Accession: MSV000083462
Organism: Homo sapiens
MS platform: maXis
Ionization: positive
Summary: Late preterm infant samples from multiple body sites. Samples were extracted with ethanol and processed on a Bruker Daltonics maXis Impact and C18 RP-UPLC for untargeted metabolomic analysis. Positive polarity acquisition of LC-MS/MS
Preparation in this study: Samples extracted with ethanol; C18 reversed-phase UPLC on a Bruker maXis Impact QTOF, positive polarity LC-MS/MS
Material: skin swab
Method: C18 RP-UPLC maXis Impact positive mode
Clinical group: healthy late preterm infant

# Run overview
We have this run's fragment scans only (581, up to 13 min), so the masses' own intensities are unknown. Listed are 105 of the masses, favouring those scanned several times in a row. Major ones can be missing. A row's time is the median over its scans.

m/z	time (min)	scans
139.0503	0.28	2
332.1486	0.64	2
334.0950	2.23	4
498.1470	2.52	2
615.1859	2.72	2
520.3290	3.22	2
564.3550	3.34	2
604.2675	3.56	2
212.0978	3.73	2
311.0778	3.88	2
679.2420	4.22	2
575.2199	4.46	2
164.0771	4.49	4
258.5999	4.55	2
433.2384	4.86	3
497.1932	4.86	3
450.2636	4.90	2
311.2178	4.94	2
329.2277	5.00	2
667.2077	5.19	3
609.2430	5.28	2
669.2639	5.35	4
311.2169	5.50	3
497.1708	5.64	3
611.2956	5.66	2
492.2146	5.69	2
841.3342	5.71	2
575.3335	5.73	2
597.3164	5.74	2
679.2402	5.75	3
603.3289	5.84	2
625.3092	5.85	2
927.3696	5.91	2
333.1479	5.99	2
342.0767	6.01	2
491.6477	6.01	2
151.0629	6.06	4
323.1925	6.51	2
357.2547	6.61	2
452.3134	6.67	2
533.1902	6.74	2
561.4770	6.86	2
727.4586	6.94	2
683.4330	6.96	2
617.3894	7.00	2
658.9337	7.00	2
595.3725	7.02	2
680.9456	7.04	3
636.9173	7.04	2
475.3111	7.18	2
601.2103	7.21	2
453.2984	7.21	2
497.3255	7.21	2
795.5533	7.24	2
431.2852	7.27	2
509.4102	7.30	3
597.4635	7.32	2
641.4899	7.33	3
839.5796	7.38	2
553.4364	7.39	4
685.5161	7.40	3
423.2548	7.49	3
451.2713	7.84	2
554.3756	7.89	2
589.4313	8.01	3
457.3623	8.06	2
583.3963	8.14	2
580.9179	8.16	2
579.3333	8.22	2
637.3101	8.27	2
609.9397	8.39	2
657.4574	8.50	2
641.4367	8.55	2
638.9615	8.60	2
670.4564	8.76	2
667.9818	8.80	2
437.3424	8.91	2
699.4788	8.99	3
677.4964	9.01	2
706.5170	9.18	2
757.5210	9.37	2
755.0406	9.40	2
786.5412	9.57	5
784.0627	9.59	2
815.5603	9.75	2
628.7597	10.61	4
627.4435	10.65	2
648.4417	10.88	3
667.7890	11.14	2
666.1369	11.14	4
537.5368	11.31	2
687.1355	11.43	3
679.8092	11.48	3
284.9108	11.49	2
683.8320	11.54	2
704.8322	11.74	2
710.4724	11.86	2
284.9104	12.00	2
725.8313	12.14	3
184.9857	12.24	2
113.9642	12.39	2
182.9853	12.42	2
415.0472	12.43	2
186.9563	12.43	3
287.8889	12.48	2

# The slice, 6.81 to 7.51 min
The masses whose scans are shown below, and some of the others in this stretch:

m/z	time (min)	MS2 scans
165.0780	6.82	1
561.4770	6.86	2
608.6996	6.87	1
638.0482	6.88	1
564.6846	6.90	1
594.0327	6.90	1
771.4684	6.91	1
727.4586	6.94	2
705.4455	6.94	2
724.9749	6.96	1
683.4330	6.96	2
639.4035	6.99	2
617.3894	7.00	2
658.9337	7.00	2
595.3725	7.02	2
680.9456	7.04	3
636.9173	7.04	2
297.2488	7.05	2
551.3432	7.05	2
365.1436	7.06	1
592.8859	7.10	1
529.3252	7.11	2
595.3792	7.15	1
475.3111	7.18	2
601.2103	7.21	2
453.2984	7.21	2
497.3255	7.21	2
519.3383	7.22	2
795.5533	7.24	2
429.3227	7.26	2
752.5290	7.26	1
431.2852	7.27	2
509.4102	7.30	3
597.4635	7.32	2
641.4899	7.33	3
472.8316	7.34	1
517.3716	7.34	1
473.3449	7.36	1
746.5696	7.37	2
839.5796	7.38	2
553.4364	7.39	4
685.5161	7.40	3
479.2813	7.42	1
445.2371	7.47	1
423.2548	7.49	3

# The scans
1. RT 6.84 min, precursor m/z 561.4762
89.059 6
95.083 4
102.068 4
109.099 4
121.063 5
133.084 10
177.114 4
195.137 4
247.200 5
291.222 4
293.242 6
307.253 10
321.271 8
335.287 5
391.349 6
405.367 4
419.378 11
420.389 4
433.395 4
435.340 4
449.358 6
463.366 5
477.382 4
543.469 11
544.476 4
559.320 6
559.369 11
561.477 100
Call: Neutral losses: H2O to 543.469. Fragments with one fitting formula: 89.059 C4H9O2+.

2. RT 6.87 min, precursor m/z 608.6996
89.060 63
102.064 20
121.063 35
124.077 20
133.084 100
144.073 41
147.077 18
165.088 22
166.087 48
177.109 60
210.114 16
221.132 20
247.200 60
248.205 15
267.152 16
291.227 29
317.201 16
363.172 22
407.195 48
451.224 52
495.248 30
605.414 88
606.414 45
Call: Fragments with one fitting formula: 124.077 C7H10NO+, 89.060 C4H9O2+.

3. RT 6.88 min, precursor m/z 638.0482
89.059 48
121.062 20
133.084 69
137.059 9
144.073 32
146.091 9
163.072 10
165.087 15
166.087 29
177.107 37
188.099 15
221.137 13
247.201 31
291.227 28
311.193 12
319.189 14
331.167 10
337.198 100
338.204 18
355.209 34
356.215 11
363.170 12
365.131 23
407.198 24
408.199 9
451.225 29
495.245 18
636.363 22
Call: Fragments with one fitting formula: 89.059 C4H9O2+.

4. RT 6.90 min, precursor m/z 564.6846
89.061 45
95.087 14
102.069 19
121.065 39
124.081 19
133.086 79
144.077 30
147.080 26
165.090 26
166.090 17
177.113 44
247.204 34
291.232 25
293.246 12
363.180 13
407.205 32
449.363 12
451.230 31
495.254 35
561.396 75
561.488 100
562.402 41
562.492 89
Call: Fragments with one fitting formula: 95.087 C7H11+, 89.061 C4H9O2+.

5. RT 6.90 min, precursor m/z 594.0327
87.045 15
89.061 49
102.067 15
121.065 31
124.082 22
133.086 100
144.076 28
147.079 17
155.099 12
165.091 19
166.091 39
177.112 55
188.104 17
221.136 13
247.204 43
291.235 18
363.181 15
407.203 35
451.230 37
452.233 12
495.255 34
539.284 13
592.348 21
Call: Fragments with one fitting formula: 89.061 C4H9O2+, 87.045 C4H7O2+.

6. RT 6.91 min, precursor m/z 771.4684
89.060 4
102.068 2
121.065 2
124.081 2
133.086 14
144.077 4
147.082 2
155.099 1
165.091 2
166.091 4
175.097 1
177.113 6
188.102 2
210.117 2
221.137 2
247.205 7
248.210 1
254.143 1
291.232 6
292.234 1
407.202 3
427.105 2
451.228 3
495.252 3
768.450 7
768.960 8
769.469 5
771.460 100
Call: Fragments with one fitting formula: 89.060 C4H9O2+.

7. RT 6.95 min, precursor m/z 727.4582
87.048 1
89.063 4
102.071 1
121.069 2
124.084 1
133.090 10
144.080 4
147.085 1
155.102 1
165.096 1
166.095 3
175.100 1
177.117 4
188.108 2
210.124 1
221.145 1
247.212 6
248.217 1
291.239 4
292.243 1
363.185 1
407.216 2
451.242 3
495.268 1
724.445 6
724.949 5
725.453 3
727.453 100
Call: Ion formula probably C37H68NaO12+. Another ion of the same compound would help confirm this.

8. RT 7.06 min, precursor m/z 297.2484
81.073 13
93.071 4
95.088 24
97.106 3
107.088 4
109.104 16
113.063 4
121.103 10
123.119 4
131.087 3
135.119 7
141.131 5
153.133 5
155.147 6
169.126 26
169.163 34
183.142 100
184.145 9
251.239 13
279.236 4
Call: No annotation.

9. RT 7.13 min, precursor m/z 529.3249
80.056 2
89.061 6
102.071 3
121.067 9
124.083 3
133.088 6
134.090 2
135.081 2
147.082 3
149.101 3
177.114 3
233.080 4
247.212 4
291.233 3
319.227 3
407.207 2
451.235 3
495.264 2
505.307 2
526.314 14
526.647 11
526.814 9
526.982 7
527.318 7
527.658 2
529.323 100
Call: Ion formula C26H51NaO7P+; adduct and structure open. Another ion of the same compound would help confirm this.

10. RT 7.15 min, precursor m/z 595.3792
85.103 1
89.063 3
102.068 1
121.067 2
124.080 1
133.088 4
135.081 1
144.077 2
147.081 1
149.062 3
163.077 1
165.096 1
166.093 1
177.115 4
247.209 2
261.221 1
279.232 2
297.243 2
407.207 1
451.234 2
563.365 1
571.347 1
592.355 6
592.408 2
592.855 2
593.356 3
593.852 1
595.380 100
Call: Ion formula probably C31H56NaO9+. Another ion of the same compound would help confirm this.

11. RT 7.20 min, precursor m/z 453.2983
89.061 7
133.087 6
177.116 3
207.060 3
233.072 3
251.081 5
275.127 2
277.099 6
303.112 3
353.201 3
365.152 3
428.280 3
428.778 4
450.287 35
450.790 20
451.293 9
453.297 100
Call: Ion formula probably C27H42NaO4+. Another ion of the same compound would help confirm this.

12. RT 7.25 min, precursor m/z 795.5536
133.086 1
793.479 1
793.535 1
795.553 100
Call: Ion formula probably C39H80NaO14+. Another ion of the same compound would help confirm this.

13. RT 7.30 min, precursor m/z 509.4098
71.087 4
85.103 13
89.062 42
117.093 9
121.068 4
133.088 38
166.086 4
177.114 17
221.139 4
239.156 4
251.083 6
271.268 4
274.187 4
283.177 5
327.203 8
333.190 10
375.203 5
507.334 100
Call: Ion formula probably C27H57O8+. This scan alone may not settle the call. Much of the strong signal is not assigned to this ion.

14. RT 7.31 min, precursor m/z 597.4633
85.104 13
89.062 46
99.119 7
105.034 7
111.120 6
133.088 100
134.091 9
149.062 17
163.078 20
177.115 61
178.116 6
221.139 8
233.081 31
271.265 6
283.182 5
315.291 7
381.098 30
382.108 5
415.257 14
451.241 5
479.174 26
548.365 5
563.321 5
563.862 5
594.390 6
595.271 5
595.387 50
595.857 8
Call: Ion formula probably C31H65O10+. This scan alone may not settle the call. Much of the strong signal is not assigned to this ion.

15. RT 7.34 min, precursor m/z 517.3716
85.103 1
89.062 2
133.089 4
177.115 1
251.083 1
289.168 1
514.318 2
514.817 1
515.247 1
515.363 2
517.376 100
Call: Ion formula C26H54NaO8+; adduct and structure open. Another ion of the same compound would help confirm this.

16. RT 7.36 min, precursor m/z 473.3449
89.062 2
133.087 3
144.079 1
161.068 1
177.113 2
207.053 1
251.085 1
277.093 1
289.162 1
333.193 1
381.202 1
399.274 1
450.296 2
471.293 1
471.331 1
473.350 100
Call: Ion formula probably C24H50NaO7+. This scan alone may not settle the call.

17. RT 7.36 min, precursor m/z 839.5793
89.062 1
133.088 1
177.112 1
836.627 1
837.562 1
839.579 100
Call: Ion formula probably C41H84NaO15+. This scan alone may not settle the call.

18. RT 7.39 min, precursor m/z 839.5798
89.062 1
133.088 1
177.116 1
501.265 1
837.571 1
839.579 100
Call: Ion formula probably C41H84NaO15+. This scan alone may not settle the call.

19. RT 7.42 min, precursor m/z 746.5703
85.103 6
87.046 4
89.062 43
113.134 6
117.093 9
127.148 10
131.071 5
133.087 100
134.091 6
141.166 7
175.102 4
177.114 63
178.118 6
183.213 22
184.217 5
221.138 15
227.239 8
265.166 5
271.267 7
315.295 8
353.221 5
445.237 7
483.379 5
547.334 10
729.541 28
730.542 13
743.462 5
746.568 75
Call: Tentatively CCCCCCCCCCCCCOCCOCCOCCOCCOCCOCCOCCOCCOCCOCCOCCOCCO or a related isomer (C37H76O13, [M+NH4]+). Estimated probability 0.51. Likely class: Organooxygen compounds. This scan alone may not settle the call.
Fragment ions:
746.568 = C37H80NO13+ (precursor)
729.541 = C37H77O13+ (loss of NH3)
547.334 = C24H51O13+
271.267 = C17H35O2+
265.166 = C12H25O6+
227.239 = C15H31O+
221.138 = C10H21O5+
183.213 = C13H27+
177.114 = C8H17O4+
141.166 = C10H21+
133.087 = C6H13O3+
131.071 = C6H11O3+
127.148 = C9H19+
113.134 = C8H17+
89.062 = C4H9O2+
85.103 = C6H13+
Chance of each structure for C37H76O13 [M+NH4]+:
36% CCCCCCCCCCCCCOCCOCCOCCOCCOCCOCCOCCOCCOCCOCCOCCOCCO
64% not listed

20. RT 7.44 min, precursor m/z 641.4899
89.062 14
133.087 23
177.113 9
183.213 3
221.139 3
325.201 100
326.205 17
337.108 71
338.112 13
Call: Ion formula C33H69O11+; adduct and structure open. Estimated probability 0.90. Likely class: Organooxygen compounds. This scan alone may not settle the call.
Fragment ions:
325.201 = C18H29O5+
177.113 = C8H17O4+
133.087 = C6H13O3+

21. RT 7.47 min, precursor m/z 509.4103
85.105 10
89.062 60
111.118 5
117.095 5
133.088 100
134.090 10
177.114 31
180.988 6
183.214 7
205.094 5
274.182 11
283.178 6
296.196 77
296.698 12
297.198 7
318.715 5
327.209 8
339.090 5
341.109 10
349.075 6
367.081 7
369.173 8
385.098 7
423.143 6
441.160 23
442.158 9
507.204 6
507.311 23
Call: C27H57O8+; most likely C27H56O8 as [M+H]+. No structure assigned. Estimated probability 0.81. Likely class: Organooxygen compounds. This scan alone may not settle the call.
Fragment ions:
283.178 = C12H27O7+
111.118 = C8H15+
Chance of each structure for C27H56O8 [M+H]+:
10% CCCCCCCCCCCCCOCCOCCOCCOCCOCCOCCOCCO
8% CC(C)CCCCCCCCCCOCCOCCOCCOCCOCCOCCOCCO
82% not listed

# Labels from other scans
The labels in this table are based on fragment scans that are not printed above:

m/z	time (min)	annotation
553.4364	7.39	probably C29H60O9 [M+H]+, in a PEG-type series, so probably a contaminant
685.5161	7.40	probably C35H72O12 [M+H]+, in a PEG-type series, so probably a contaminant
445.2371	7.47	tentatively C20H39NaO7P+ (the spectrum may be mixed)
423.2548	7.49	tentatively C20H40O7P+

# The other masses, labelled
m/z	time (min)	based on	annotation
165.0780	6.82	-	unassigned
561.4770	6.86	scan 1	unassigned
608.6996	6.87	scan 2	unassigned
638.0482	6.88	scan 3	unassigned
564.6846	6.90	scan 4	unassigned
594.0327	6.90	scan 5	unassigned
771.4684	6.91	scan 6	unassigned
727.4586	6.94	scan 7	tentatively C37H68NaO12+, in a PEG-type series, so probably a contaminant
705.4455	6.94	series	probably a PEG-type polymer or detergent, one of a series 44.026 Da apart in neutral mass
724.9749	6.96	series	probably a PEG-type polymer or detergent, one of a series 44.026 Da apart in neutral mass
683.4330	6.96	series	probably a PEG-type polymer or detergent, one of a series 44.026 Da apart in neutral mass
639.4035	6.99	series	probably a PEG-type polymer or detergent, one of a series 44.026 Da apart in neutral mass
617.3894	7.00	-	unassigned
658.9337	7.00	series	probably a PEG-type polymer or detergent, one of a series 44.026 Da apart in neutral mass
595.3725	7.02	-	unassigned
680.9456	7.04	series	probably a PEG-type polymer or detergent, one of a series 44.026 Da apart in neutral mass
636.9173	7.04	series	probably a PEG-type polymer or detergent, one of a series 44.026 Da apart in neutral mass
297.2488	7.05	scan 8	unassigned
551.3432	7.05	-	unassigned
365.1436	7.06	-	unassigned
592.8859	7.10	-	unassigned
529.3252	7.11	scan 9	probably C26H51NaO7P+
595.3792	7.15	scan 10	tentatively C31H56NaO9+, in a PEG-type series, so probably a contaminant
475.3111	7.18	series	probably a PEG-type polymer or detergent, one of a series 44.026 Da apart in neutral mass
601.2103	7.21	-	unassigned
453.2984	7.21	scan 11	tentatively C27H42NaO4+, in a PEG-type series, so probably a contaminant
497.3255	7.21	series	probably a PEG-type polymer or detergent, one of a series 44.026 Da apart in neutral mass
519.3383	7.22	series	probably a PEG-type polymer or detergent, one of a series 44.026 Da apart in neutral mass
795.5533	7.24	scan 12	tentatively C39H80NaO14+
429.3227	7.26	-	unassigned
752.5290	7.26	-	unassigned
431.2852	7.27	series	probably a PEG-type polymer or detergent, one of a series 44.026 Da apart in neutral mass
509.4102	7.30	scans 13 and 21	probably C27H56O8 [M+H]+, in a PEG-type series, so probably a contaminant
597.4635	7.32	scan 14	tentatively C31H65O10+ (the spectrum may be mixed), in a PEG-type series, so probably a contaminant
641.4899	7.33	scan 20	probably C33H69O11+, in a PEG-type series, so probably a contaminant
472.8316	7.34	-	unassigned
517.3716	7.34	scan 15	probably C26H54NaO8+
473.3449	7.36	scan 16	tentatively C24H50NaO7+
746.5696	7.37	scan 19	tentatively CCCCCCCCCCCCCOCCOCCOCCOCCOCCOCCOCCOCCOCCOCCOCCOCCO or an isomer, C37H76O13 [M+NH4]+, usually a lab contaminant
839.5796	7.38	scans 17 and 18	tentatively C41H84NaO15+
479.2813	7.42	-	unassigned